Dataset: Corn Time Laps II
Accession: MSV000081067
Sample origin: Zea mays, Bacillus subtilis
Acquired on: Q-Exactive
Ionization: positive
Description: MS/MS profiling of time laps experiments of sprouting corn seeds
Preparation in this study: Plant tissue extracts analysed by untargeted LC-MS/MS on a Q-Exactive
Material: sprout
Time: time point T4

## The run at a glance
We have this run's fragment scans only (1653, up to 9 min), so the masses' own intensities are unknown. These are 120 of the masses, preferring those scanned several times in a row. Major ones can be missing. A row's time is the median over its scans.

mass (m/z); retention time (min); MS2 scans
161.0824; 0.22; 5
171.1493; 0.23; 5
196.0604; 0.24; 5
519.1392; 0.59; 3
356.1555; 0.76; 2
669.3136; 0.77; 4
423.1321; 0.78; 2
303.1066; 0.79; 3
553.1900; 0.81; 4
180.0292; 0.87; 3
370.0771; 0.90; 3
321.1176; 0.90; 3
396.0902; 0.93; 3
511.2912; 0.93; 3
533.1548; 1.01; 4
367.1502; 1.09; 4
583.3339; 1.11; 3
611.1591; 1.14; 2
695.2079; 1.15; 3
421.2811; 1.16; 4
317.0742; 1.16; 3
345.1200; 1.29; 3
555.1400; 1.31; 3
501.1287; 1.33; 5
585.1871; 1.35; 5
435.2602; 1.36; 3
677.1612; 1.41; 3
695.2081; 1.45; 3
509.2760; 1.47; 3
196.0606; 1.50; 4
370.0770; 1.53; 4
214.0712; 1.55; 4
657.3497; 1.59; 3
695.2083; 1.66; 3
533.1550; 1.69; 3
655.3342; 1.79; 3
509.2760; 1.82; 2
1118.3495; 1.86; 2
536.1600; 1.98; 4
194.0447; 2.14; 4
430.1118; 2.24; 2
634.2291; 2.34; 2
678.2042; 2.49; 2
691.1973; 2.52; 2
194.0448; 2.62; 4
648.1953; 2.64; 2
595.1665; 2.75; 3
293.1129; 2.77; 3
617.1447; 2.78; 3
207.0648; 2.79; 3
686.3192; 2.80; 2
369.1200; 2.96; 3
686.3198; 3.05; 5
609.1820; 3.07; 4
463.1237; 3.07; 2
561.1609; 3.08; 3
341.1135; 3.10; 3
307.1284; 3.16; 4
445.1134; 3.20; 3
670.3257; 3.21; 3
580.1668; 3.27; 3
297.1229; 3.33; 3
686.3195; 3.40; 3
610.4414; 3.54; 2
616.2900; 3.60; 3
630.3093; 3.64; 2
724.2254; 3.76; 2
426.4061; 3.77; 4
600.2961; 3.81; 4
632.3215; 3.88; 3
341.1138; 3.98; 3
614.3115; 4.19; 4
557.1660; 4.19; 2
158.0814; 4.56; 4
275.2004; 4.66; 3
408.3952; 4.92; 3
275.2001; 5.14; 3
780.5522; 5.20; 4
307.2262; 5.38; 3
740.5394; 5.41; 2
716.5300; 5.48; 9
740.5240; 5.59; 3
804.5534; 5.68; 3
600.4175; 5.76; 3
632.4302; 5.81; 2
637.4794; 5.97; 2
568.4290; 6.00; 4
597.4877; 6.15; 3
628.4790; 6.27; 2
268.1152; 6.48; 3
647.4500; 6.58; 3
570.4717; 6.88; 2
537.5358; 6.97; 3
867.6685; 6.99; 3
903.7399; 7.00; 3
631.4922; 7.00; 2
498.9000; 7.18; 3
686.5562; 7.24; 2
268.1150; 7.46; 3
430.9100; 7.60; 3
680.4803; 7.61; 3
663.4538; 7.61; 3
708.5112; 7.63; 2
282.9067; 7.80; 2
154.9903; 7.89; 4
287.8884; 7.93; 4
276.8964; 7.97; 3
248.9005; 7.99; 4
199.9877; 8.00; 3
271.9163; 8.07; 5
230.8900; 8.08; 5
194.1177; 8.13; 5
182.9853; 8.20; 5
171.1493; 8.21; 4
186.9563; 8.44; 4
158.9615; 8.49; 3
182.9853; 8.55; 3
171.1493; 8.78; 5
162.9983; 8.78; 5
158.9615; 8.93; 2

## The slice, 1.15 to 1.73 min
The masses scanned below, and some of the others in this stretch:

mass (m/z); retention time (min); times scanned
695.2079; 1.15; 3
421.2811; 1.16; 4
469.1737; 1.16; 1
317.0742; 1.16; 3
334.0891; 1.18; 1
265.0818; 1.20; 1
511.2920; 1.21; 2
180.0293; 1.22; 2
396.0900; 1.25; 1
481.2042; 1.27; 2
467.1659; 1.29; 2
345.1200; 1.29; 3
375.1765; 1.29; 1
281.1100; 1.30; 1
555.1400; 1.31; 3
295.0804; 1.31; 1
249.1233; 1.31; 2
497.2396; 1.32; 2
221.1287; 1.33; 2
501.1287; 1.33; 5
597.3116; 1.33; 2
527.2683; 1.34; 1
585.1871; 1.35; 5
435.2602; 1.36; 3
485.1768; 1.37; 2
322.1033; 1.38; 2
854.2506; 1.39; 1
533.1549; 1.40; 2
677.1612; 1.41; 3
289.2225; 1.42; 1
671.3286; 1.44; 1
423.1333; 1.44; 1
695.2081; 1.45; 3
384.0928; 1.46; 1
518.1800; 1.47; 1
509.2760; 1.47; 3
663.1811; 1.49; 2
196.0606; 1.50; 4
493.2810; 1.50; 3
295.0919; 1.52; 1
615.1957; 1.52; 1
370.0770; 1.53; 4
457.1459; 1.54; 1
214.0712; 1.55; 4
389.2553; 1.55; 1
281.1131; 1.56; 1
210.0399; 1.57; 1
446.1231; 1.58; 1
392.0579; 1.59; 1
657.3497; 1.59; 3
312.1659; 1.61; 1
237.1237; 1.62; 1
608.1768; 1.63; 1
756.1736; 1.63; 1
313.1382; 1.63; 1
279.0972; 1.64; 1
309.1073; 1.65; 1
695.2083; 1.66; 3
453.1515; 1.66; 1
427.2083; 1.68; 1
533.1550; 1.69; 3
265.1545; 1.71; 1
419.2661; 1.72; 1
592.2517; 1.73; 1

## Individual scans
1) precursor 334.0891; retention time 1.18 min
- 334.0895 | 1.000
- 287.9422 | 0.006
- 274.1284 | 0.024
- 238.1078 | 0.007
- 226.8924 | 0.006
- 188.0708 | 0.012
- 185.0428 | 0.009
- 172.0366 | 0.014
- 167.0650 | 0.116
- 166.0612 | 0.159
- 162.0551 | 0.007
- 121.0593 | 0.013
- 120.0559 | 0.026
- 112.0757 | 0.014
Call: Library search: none. No formula scored well. Small ions: 120.0559 C6H6N3+, 112.0757 C6H10NO+.

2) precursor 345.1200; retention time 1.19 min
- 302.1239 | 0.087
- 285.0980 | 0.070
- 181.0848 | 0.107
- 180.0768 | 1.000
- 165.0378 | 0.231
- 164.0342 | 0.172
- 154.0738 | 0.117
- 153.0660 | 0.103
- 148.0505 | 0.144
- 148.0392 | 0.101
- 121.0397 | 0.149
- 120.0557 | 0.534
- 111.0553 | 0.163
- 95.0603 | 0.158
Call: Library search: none. Tentative formulas, best first: C16H17N4O5+ 0.12. Small ions: 153.0660 C7H9N2O2+, 120.0557 C6H6N3+, 111.0553 C5H7N2O+, 95.0603 C5H7N2+.

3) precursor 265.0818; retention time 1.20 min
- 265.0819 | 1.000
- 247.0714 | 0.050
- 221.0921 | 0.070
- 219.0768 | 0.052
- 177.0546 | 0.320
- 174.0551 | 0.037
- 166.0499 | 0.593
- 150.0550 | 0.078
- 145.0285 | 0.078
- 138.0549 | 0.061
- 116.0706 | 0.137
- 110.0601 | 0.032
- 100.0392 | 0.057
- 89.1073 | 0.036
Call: Ion formula probably C12H13N2O5+. A better scan would help confirm this. Confidence 0.78.
Fragment ions: 100.0392 C4H6NO2+ loss of C8H7NO3 | 110.0601 C6H8NO+ loss of C6H5NO4 | 138.0549 C7H8NO2+ loss of C5H5NO3 | 145.0285 C9H5O2+ loss of C3H8N2O3 | 150.0550 C8H8NO2+ loss of C4H5NO3 | 166.0499 C8H8NO3+ loss of C4H5NO2 | 174.0551 C10H8NO2+ loss of C2H5NO3 | 177.0546 C10H9O3+ loss of C2H4N2O2 | 219.0768 C11H11N2O3+ loss of CH2O2 | 221.0921 C11H13N2O3+ loss of CO2 | 247.0714 C12H11N2O4+ loss of H2O | 265.0819 C12H13N2O5+ (precursor)

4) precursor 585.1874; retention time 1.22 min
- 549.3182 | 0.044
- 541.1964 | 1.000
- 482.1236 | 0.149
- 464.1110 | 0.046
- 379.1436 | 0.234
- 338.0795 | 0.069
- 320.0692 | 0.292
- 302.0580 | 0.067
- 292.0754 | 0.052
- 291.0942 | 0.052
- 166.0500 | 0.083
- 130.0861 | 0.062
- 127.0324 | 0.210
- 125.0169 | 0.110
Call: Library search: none. No formula scored well. Neutral losses: CO2 to 541.1964. Small ions: 130.0861 C6H12NO2+.

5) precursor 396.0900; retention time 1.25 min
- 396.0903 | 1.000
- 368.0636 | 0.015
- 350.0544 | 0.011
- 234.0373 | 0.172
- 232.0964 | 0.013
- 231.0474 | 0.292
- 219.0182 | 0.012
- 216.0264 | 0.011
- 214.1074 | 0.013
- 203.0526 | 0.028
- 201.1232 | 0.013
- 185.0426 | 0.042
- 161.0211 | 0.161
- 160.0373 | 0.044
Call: [M+Na]+ of C15H19NO10; a weak lead is DIMBOA + O-Hex, COc1ccc2c(c1)OC(OC1OC(CO)C(O)C(O)C1O)C(=O)N2O or something close to it. Confidence 0.67.
Fragment ions: 160.0373 C7H7NNaO2+ | 161.0211 C7H6NaO3+ | 185.0426 C6H10NaO5+ | 203.0526 C6H12NaO6+ loss of C9H7NO4 | 214.1074 C10H16NO4+ loss of C5H3NaO6 | 231.0474 C7H12NaO7+ loss of C8H7NO3 | 232.0964 C13H14NO3+ loss of C2H5NaO7 | 234.0373 C9H9NNaO5+ loss of C6H10O5 | 396.0903 C15H19NNaO10+ (precursor)

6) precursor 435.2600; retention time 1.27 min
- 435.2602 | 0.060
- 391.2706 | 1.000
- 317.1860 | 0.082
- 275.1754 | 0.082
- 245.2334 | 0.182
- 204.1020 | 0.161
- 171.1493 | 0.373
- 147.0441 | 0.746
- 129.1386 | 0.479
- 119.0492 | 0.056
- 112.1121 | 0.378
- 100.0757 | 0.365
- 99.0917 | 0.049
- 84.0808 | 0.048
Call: C22H35N4O5+; most likely C22H34N4O5 as [M+H]+. No structure assigned. Confidence 0.91. Class: Cinnamic acids and derivatives.
Possible structures for C22H34N4O5 [M+H]+ (probability): 0.09 NCCCN(CCCCNCCCNC(=O)CC(=O)O)C(=O)C=Cc1ccc(O)cc1 (in silico) | 0.05 O=C(O)CC(=O)NCCCNCCCCNCCCNC(=O)C=Cc1ccc(O)cc1 (in silico) | 0.86 something else
Fragment ions: 84.0808 C5H10N+ | 99.0917 C5H11N2+ | 100.0757 C5H10NO+ | 112.1121 C7H14N+ | 119.0492 C8H7O+ | 129.1386 C7H17N2+ | 147.0441 C9H7O2+ | 171.1493 C9H19N2O+ | 204.1020 C12H14NO2+ | 245.2334 C12H29N4O+ loss of C10H6O4 | 275.1754 C16H23N2O2+ loss of C6H12N2O3 | 317.1860 C18H25N2O3+ loss of C4H10N2O2 | 391.2706 C21H35N4O3+ loss of CO2 | 435.2602 C22H35N4O5+ (precursor)

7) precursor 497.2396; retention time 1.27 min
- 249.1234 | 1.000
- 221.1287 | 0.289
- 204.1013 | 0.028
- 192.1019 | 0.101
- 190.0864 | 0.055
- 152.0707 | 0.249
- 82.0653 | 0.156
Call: Ion formula C26H33N4O6+; adduct and structure open. Confidence 0.97.
Fragment ions: 82.0653 C5H8N+ | 152.0707 C8H10NO2+ | 190.0864 C11H12NO2+ | 192.1019 C11H14NO2+ | 221.1287 C12H17N2O2+ | 249.1234 C13H17N2O3+

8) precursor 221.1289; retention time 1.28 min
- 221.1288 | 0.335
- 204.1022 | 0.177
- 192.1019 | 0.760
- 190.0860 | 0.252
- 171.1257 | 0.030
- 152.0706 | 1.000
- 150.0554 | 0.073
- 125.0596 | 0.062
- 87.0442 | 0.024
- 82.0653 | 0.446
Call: Ion formula C12H17N2O2+; adduct and structure open. Confidence 0.98.
Fragment ions: 82.0653 C5H8N+ loss of C7H9NO2 | 125.0596 C7H9O2+ loss of C5H8N2 | 150.0554 C8H8NO2+ loss of C4H9N | 152.0706 C8H10NO2+ loss of C4H7N | 190.0860 C11H12NO2+ loss of CH5N | 192.1019 C11H14NO2+ loss of CH3N | 204.1022 C12H14NO2+ loss of NH3 | 221.1288 C12H17N2O2+ (precursor)

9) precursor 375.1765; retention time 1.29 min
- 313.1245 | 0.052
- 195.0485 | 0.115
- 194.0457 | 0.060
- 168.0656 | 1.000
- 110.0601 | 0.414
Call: Ion formula probably C16H27N2O8+. A better scan would help confirm this. Confidence 0.79.
Possible structures for C16H26N2O8 [M+H]+ (probability): 0.10 CC(=O)NC(C[N+](=O)[O-])C1OC2OC(C)(C)OC2C1OC1CCCCO1 | 0.90 something else
Fragment ions: 110.0601 C6H8NO+ | 168.0656 C8H10NO3+ | 194.0457 C9H8NO4+

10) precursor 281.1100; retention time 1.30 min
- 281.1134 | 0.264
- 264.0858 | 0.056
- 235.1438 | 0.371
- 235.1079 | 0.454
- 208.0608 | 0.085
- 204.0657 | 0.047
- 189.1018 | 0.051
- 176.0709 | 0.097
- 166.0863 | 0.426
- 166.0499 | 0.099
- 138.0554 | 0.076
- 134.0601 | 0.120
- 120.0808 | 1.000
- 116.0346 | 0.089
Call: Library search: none. No formula scored well. Small ions: 138.0554 C7H8NO2+, 120.0808 C8H10N+, 116.0346 C4H6NO3+.

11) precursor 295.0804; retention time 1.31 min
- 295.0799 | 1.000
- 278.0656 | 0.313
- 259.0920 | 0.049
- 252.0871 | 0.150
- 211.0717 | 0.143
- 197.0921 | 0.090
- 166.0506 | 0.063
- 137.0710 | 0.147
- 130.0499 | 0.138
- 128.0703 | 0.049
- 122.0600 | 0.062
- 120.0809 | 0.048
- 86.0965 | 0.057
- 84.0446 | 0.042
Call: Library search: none. No formula scored well. Small ions: 137.0710 C7H9N2O+, 130.0499 C5H8NO3+, 122.0600 C7H8NO+, 120.0809 C8H10N+, 86.0965 C5H12N+, 84.0446 C4H6NO+.

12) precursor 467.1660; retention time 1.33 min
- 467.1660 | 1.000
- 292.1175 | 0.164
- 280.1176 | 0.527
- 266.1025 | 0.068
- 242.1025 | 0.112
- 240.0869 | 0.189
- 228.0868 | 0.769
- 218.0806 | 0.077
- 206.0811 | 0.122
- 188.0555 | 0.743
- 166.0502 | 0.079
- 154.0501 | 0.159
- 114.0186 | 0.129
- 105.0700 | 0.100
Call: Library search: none. Tentative formulas, best first: C21H27N2O10+ 0.67. If right, neutral C21H26N2O10, [M+H]+. Under C21H27N2O10+: fragments: 292.1175 C15H18NO5+, 280.1176 C14H18NO5+, 266.1025 C13H16NO5+, 242.1025 C11H16NO5+, 240.0869 C11H14NO5+, 228.0868 C10H14NO5+, 218.0806 C12H12NO3+, 206.0811 C11H12NO3+, 188.0555 C7H10NO5+, 166.0502 C8H8NO3+, 154.0501 C7H8NO3+, 114.0186 C4H4NO3+, 105.0700 C8H9+.

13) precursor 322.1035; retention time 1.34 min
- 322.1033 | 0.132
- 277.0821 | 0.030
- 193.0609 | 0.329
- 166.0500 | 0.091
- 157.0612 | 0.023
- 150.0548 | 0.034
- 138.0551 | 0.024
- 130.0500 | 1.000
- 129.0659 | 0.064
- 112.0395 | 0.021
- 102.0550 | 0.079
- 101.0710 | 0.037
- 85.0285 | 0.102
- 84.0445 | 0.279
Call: Ion formula C14H16N3O6+; adduct and structure open. Confidence 1.00. Class: Carboxylic acids and derivatives.
Fragment ions: 84.0445 C4H6NO+ | 85.0285 C4H5O2+ | 102.0550 C4H8NO2+ | 129.0659 C5H9N2O2+ loss of C9H7NO4 | 130.0500 C5H8NO3+ loss of C9H8N2O3 | 166.0500 C8H8NO3+ loss of C6H8N2O3 | 193.0609 C9H9N2O3+ loss of C5H7NO3 | 322.1033 C14H16N3O6+ (precursor)

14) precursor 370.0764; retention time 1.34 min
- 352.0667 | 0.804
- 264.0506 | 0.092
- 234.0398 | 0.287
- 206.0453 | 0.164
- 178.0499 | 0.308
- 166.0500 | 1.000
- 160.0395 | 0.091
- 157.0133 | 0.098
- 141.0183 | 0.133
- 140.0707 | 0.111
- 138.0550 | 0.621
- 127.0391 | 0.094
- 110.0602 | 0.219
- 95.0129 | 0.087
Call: Ion formula C15H16NO10+; adduct and structure open. Confidence 0.99.
Fragment ions: 95.0129 C5H3O2+ | 110.0602 C6H8NO+ | 127.0391 C6H7O3+ | 138.0550 C7H8NO2+ | 140.0707 C7H10NO2+ | 141.0183 C6H5O4+ | 157.0133 C6H5O5+ | 160.0395 C9H6NO2+ | 166.0500 C8H8NO3+ | 178.0499 C9H8NO3+ loss of C6H8O7 | 206.0453 C10H8NO4+ loss of C5H8O6 | 234.0398 C11H8NO5+ loss of C4H8O5 | 264.0506 C12H10NO6+ loss of C3H6O4 | 352.0667 C15H14NO9+ loss of H2O

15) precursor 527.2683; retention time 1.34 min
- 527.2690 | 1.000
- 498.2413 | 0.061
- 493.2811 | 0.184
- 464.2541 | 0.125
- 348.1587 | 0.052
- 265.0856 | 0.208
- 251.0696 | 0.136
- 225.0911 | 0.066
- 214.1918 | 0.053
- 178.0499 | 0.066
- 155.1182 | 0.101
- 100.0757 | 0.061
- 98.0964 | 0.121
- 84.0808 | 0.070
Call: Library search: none. Tentative formulas, best first: C28H39N4O4S+ 0.55. If right, neutral C28H38N4O4S, [M+H]+. Under C28H39N4O4S+: assigned ions: 498.2413 C27H36N3O4S+, 493.2811 C28H37N4O4+, 464.2541 C27H34N3O4+, 348.1587 C22H22NO3+, 265.0856 C17H13O3+, 251.0696 C16H11O3+, 214.1918 C11H24N3O+, 178.0499 C9H8NO3+, 155.1182 C8H15N2O+, 100.0757 C5H10NO+, 98.0964 C6H12N+, 84.0808 C5H10N+. Neutral losses: H2S to 493.2811.

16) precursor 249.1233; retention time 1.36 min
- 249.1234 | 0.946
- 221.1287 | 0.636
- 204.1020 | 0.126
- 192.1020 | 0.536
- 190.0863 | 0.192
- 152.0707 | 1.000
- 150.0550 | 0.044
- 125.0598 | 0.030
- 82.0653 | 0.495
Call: Ion formula C13H17N2O3+; adduct and structure open. Confidence 0.99.
Fragment ions: 82.0653 C5H8N+ loss of C8H9NO3 | 150.0550 C8H8NO2+ loss of C5H9NO | 152.0707 C8H10NO2+ loss of C5H7NO | 190.0863 C11H12NO2+ loss of C2H5NO | 192.1020 C11H14NO2+ loss of C2H3NO | 204.1020 C12H14NO2+ loss of CH3NO | 221.1287 C12H17N2O2+ loss of CO | 249.1234 C13H17N2O3+ (precursor)

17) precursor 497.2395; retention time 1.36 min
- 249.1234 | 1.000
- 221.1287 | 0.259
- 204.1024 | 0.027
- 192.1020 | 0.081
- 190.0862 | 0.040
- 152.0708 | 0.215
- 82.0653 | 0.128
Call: Ion formula C26H33N4O6+; adduct and structure open. Confidence 0.97.
Fragment ions: 82.0653 C5H8N+ | 152.0708 C8H10NO2+ | 192.1020 C11H14NO2+ | 221.1287 C12H17N2O2+ | 249.1234 C13H17N2O3+

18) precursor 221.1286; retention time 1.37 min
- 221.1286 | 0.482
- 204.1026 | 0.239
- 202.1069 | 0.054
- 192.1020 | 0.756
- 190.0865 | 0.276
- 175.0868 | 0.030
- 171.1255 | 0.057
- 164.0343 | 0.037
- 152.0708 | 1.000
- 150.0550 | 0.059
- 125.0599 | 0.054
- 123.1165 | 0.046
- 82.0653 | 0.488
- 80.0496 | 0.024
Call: Ion formula C12H17N2O2+; adduct and structure open. Confidence 0.98.
Fragment ions: 82.0653 C5H8N+ loss of C7H9NO2 | 123.1165 C9H15+ loss of C3H2N2O2 | 125.0599 C7H9O2+ loss of C5H8N2 | 150.0550 C8H8NO2+ loss of C4H9N | 152.0708 C8H10NO2+ loss of C4H7N | 190.0865 C11H12NO2+ loss of CH5N | 192.1020 C11H14NO2+ loss of CH3N | 204.1026 C12H14NO2+ loss of NH3 | 221.1286 C12H17N2O2+ (precursor)

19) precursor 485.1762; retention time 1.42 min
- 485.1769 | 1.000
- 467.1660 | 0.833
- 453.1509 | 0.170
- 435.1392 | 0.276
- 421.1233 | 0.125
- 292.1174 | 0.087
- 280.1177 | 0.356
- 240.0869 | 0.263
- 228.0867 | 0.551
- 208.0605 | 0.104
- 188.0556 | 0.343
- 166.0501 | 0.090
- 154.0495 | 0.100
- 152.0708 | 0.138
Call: Level 4: C21H28N2O11 | [M+H]+.
Fragment ions: 152.0708 C8H10NO2+ | 154.0495 C7H8NO3+ | 166.0501 C8H8NO3+ | 188.0556 C7H10NO5+ | 208.0605 C10H10NO4+ | 228.0867 C10H14NO5+ | 240.0869 C11H14NO5+ | 280.1177 C14H18NO5+ | 292.1174 C15H18NO5+ loss of C6H11NO6 | 421.1233 C19H21N2O9+ | 435.1392 C20H23N2O9+ | 453.1509 C20H25N2O10+ loss of CH4O | 467.1660 C21H27N2O10+ loss of H2O | 485.1769 C21H29N2O11+ (precursor)

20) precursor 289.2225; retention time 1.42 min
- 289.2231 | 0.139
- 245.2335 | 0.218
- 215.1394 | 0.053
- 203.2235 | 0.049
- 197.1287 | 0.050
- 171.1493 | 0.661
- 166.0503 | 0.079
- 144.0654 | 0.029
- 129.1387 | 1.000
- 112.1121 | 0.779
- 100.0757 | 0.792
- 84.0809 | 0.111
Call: C13H29N4O3+; most likely C13H28N4O3 as [M+H]+. No structure assigned. Confidence 0.93. Class: Carboxylic acids and derivatives.
Possible structures for C13H28N4O3 [M+H]+ (probability): 0.19 NCCCNCCCCNCCCNC(=O)CC(=O)O (in silico) | 0.81 something else
Fragment ions: 84.0809 C5H10N+ | 100.0757 C5H10NO+ loss of C8H19N3O2 | 112.1121 C7H14N+ loss of C6H15N3O3 | 129.1387 C7H17N2+ loss of C6H12N2O3 | 171.1493 C9H19N2O+ loss of C4H10N2O2 | 197.1287 C10H17N2O2+ | 203.2235 C10H27N4+ loss of C3H2O3 | 215.1394 C10H19N2O3+ loss of C3H10N2 | 245.2335 C12H29N4O+ loss of CO2 | 289.2231 C13H29N4O3+ (precursor)

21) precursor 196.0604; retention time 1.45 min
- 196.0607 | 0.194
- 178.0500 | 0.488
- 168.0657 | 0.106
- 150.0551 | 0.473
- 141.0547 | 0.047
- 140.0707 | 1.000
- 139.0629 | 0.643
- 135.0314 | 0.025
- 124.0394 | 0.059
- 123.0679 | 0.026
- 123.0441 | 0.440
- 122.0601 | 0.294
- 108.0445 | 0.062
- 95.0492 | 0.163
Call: Ion formula C9H10NO4+; adduct and structure open. Confidence 1.00.
Fragment ions: 95.0492 C6H7O+ loss of C3H3NO3 | 108.0445 C6H6NO+ loss of C3H4O3 | 122.0601 C7H8NO+ loss of C2H2O3 | 123.0441 C7H7O2+ loss of C2H3NO2 | 124.0394 C6H6NO2+ loss of C3H4O2 | 139.0629 C7H9NO2+• | 140.0707 C7H10NO2+ loss of C2O2 | 141.0547 C7H9O3+ loss of C2HNO | 150.0551 C8H8NO2+ loss of CH2O2 | 168.0657 C8H10NO3+ loss of CO | 178.0500 C9H8NO3+ loss of H2O | 196.0607 C9H10NO4+ (precursor)

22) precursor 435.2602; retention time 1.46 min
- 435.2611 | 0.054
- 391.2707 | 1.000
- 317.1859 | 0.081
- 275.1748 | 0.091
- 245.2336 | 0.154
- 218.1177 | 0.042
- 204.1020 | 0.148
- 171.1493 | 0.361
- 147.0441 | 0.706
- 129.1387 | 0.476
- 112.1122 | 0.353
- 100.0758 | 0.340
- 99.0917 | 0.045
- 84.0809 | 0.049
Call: C22H35N4O5+; most likely C22H34N4O5 as [M+H]+. No structure assigned. Confidence 0.91.
Possible structures for C22H34N4O5 [M+H]+ (probability): 0.09 NCCCN(CCCCNCCCNC(=O)CC(=O)O)C(=O)C=Cc1ccc(O)cc1 (in silico) | 0.05 O=C(O)CC(=O)NCCCNCCCCNCCCNC(=O)C=Cc1ccc(O)cc1 (in silico) | 0.86 something else
Fragment ions: 84.0809 C5H10N+ | 99.0917 C5H11N2+ | 100.0758 C5H10NO+ | 112.1122 C7H14N+ | 129.1387 C7H17N2+ | 147.0441 C9H7O2+ | 171.1493 C9H19N2O+ | 204.1020 C12H14NO2+ | 218.1177 C13H16NO2+ | 245.2336 C12H29N4O+ loss of C10H6O4 | 275.1748 C16H23N2O2+ loss of C6H12N2O3 | 317.1859 C18H25N2O3+ loss of C4H10N2O2 | 391.2707 C21H35N4O3+ loss of CO2 | 435.2611 C22H35N4O5+ (precursor)

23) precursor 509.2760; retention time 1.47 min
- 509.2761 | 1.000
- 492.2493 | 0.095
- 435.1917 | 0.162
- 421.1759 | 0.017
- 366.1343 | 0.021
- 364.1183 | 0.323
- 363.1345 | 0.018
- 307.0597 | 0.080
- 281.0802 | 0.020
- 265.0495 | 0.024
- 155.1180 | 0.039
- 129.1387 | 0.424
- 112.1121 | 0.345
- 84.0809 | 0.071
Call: C28H37N4O5+; most likely C28H36N4O5 as [M+H]+. No structure assigned. Confidence 0.98.
Fragment ions: 84.0809 C5H10N+ | 112.1121 C7H14N+ | 129.1387 C7H17N2+ | 155.1180 C8H15N2O+ | 265.0495 C16H9O4+ | 281.0802 C17H13O4+ | 307.0597 C18H11O5+ | 363.1345 C21H19N2O4+ loss of C7H18N2O | 364.1183 C21H18NO5+ loss of C7H19N3 | 366.1343 C21H20NO5+ loss of C7H17N3 | 435.1917 C25H27N2O5+ loss of C3H10N2 | 492.2493 C28H34N3O5+ loss of NH3 | 509.2761 C28H37N4O5+ (precursor)

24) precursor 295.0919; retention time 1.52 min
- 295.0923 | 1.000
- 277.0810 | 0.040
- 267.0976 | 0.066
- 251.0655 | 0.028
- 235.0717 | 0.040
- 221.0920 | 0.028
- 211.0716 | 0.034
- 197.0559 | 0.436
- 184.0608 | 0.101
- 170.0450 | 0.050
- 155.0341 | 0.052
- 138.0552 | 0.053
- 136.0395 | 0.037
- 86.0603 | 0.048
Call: Ion formula C13H15N2O6+; adduct and structure open. Confidence 0.99.
Fragment ions: 86.0603 C4H8NO+ | 136.0395 C7H6NO2+ loss of C6H9NO4 | 138.0552 C7H8NO2+ loss of C6H7NO4 | 155.0341 C7H7O4+ loss of C6H8N2O2 | 170.0450 C7H8NO4+ loss of C6H7NO2 | 184.0608 C8H10NO4+ loss of C5H5NO2 | 197.0559 C8H9N2O4+ loss of C5H6O2 | 211.0716 C9H11N2O4+ loss of C4H4O2 | 221.0920 C11H13N2O3+ loss of C2H2O3 | 235.0717 C11H11N2O4+ loss of C2H4O2 | 251.0655 C11H11N2O5+ loss of C2H4O | 267.0976 C12H15N2O5+ loss of CO | 277.0810 C13H13N2O5+ loss of H2O | 295.0923 C13H15N2O6+ (precursor)

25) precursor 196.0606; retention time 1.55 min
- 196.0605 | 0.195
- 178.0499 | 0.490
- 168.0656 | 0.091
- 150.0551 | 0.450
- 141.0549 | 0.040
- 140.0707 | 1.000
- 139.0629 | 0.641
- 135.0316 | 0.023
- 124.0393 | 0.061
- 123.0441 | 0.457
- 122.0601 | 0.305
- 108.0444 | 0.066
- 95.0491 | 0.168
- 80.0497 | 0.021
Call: Ion formula C9H10NO4+; adduct and structure open. Confidence 1.00.
Fragment ions: 95.0491 C6H7O+ loss of C3H3NO3 | 108.0444 C6H6NO+ loss of C3H4O3 | 122.0601 C7H8NO+ loss of C2H2O3 | 123.0441 C7H7O2+ loss of C2H3NO2 | 124.0393 C6H6NO2+ loss of C3H4O2 | 139.0629 C7H9NO2+• | 140.0707 C7H10NO2+ loss of C2O2 | 150.0551 C8H8NO2+ loss of CH2O2 | 168.0656 C8H10NO3+ loss of CO | 178.0499 C9H8NO3+ loss of H2O | 196.0605 C9H10NO4+ (precursor)

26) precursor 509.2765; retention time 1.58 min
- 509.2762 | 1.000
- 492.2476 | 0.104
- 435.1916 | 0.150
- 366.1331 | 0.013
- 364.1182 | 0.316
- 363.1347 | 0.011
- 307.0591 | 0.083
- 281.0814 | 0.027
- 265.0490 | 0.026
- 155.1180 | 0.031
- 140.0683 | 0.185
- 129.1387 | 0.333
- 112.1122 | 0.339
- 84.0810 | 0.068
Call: C28H37N4O5+; most likely C28H36N4O5 as [M+H]+. No structure assigned. Confidence 0.98.
Fragment ions: 84.0810 C5H10N+ | 112.1122 C7H14N+ | 129.1387 C7H17N2+ | 140.0683 C5H8N4O+• | 155.1180 C8H15N2O+ | 265.0490 C16H9O4+ | 281.0814 C17H13O4+ | 364.1182 C21H18NO5+ loss of C7H19N3 | 435.1916 C25H27N2O5+ loss of C3H10N2 | 492.2476 C28H34N3O5+ loss of NH3 | 509.2762 C28H37N4O5+ (precursor)

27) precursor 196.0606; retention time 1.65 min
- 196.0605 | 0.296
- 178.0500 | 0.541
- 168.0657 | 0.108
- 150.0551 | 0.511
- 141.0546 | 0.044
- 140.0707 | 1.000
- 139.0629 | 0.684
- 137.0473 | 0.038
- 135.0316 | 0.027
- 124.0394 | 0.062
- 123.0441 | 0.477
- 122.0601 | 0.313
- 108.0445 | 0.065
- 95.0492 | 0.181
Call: Ion formula C9H10NO4+; adduct and structure open. Confidence 1.00.
Fragment ions: 95.0492 C6H7O+ loss of C3H3NO3 | 108.0445 C6H6NO+ loss of C3H4O3 | 122.0601 C7H8NO+ loss of C2H2O3 | 123.0441 C7H7O2+ loss of C2H3NO2 | 124.0394 C6H6NO2+ loss of C3H4O2 | 139.0629 C7H9NO2+• | 140.0707 C7H10NO2+ loss of C2O2 | 141.0546 C7H9O3+ loss of C2HNO | 150.0551 C8H8NO2+ loss of CH2O2 | 168.0657 C8H10NO3+ loss of CO | 178.0500 C9H8NO3+ loss of H2O | 196.0605 C9H10NO4+ (precursor)

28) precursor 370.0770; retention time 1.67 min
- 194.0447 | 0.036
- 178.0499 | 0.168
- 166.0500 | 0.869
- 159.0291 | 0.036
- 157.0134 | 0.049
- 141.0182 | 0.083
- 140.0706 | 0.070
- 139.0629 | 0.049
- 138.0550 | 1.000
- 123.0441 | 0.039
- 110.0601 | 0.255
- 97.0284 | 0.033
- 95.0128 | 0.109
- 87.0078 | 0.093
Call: Ion formula C15H16NO10+; adduct and structure open. Confidence 0.97.
Fragment ions: 87.0078 C3H3O3+ | 95.0128 C5H3O2+ | 110.0601 C6H8NO+ | 138.0550 C7H8NO2+ | 140.0706 C7H10NO2+ | 141.0182 C6H5O4+ | 157.0134 C6H5O5+ | 166.0500 C8H8NO3+ | 178.0499 C9H8NO3+ loss of C6H8O7

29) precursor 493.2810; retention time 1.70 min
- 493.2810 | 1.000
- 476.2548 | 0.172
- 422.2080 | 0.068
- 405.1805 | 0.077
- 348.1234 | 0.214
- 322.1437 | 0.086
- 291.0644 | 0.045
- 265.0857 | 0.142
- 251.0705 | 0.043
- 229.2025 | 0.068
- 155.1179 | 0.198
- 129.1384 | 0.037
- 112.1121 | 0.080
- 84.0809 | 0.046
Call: C28H37N4O4+; most likely C28H36N4O4 as [M+H]+. No structure assigned. Confidence 0.99.
Fragment ions: 84.0809 C5H10N+ | 112.1121 C7H14N+ | 129.1384 C7H17N2+ | 155.1179 C8H15N2O+ | 229.2025 C11H25N4O+ | 251.0705 C16H11O3+ | 265.0857 C17H13O3+ | 291.0644 C18H11O4+ | 322.1437 C20H20NO3+ loss of C8H17N3O | 348.1234 C21H18NO4+ loss of C7H19N3 | 405.1805 C24H25N2O4+ loss of C4H12N2 | 422.2080 C24H28N3O4+ loss of C4H9N | 476.2548 C28H34N3O4+ loss of NH3 | 493.2810 C28H37N4O4+ (precursor)

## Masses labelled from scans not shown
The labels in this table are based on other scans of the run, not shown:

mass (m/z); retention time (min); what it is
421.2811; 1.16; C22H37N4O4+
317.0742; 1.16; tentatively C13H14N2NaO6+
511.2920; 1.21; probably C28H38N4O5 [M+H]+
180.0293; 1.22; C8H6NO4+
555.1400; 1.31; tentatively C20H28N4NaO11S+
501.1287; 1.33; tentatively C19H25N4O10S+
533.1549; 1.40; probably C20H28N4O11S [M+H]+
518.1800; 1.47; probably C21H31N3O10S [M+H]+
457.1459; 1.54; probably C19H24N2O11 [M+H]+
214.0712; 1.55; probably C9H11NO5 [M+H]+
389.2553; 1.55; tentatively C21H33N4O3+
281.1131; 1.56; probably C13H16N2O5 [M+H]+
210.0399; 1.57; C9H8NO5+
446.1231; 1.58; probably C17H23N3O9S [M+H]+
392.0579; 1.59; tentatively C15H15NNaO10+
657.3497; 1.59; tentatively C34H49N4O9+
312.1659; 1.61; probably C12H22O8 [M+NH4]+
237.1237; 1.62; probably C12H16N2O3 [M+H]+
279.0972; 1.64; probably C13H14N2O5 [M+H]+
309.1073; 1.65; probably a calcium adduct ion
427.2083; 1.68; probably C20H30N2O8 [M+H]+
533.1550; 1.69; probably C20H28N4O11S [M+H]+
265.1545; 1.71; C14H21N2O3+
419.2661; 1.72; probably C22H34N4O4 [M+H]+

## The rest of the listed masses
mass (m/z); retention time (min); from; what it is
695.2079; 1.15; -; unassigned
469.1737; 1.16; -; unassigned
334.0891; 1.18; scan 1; unassigned
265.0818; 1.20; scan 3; tentatively C12H13N2O5+
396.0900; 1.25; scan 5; tentatively DIMBOA + O-Hex or an isomer, C15H19NO10 [M+Na]+
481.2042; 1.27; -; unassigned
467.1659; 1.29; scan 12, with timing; probably [M+H-H2O]+ of the molecule that gives 485.1768 (C21H28N2O11)
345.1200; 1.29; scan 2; unassigned
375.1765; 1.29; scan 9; tentatively C16H27N2O8+
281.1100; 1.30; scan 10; unassigned
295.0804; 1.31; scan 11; unassigned
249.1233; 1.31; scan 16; C13H17N2O3+
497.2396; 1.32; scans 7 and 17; C26H33N4O6+
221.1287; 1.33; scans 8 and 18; C12H17N2O2+
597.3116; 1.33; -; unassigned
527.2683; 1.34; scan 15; unassigned
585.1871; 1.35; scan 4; unassigned
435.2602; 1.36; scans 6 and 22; probably C22H34N4O5 [M+H]+
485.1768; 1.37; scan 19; probably C21H28N2O11 [M+H]+
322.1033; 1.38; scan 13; C14H16N3O6+
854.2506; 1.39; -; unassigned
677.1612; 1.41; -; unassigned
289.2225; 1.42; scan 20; probably C13H28N4O3 [M+H]+
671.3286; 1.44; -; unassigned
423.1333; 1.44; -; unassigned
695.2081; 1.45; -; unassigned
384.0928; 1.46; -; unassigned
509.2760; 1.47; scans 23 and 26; probably C28H36N4O5 [M+H]+
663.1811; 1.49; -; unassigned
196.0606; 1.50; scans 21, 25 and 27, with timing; probably [M+H-H2O]+ of the molecule that gives 214.0712 (C9H11NO5)
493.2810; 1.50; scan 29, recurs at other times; probably C28H36N4O4 [M+H]+ (perhaps background, or a peak's tail)
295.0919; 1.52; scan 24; C13H15N2O6+
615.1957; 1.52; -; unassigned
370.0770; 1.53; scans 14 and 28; C15H16NO10+
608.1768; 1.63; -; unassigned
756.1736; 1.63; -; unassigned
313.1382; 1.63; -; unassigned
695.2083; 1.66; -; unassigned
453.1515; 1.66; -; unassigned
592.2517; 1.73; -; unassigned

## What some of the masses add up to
- At 1.37 min, 2 masses probably come from one molecule, C21H28N2O11: 485.1768 [M+H]+ and 467.1659 [M+H-H2O]+.
- At 1.55 min, 2 masses probably come from one molecule, C9H11NO5: 214.0712 [M+H]+ and 196.0606 [M+H-H2O]+.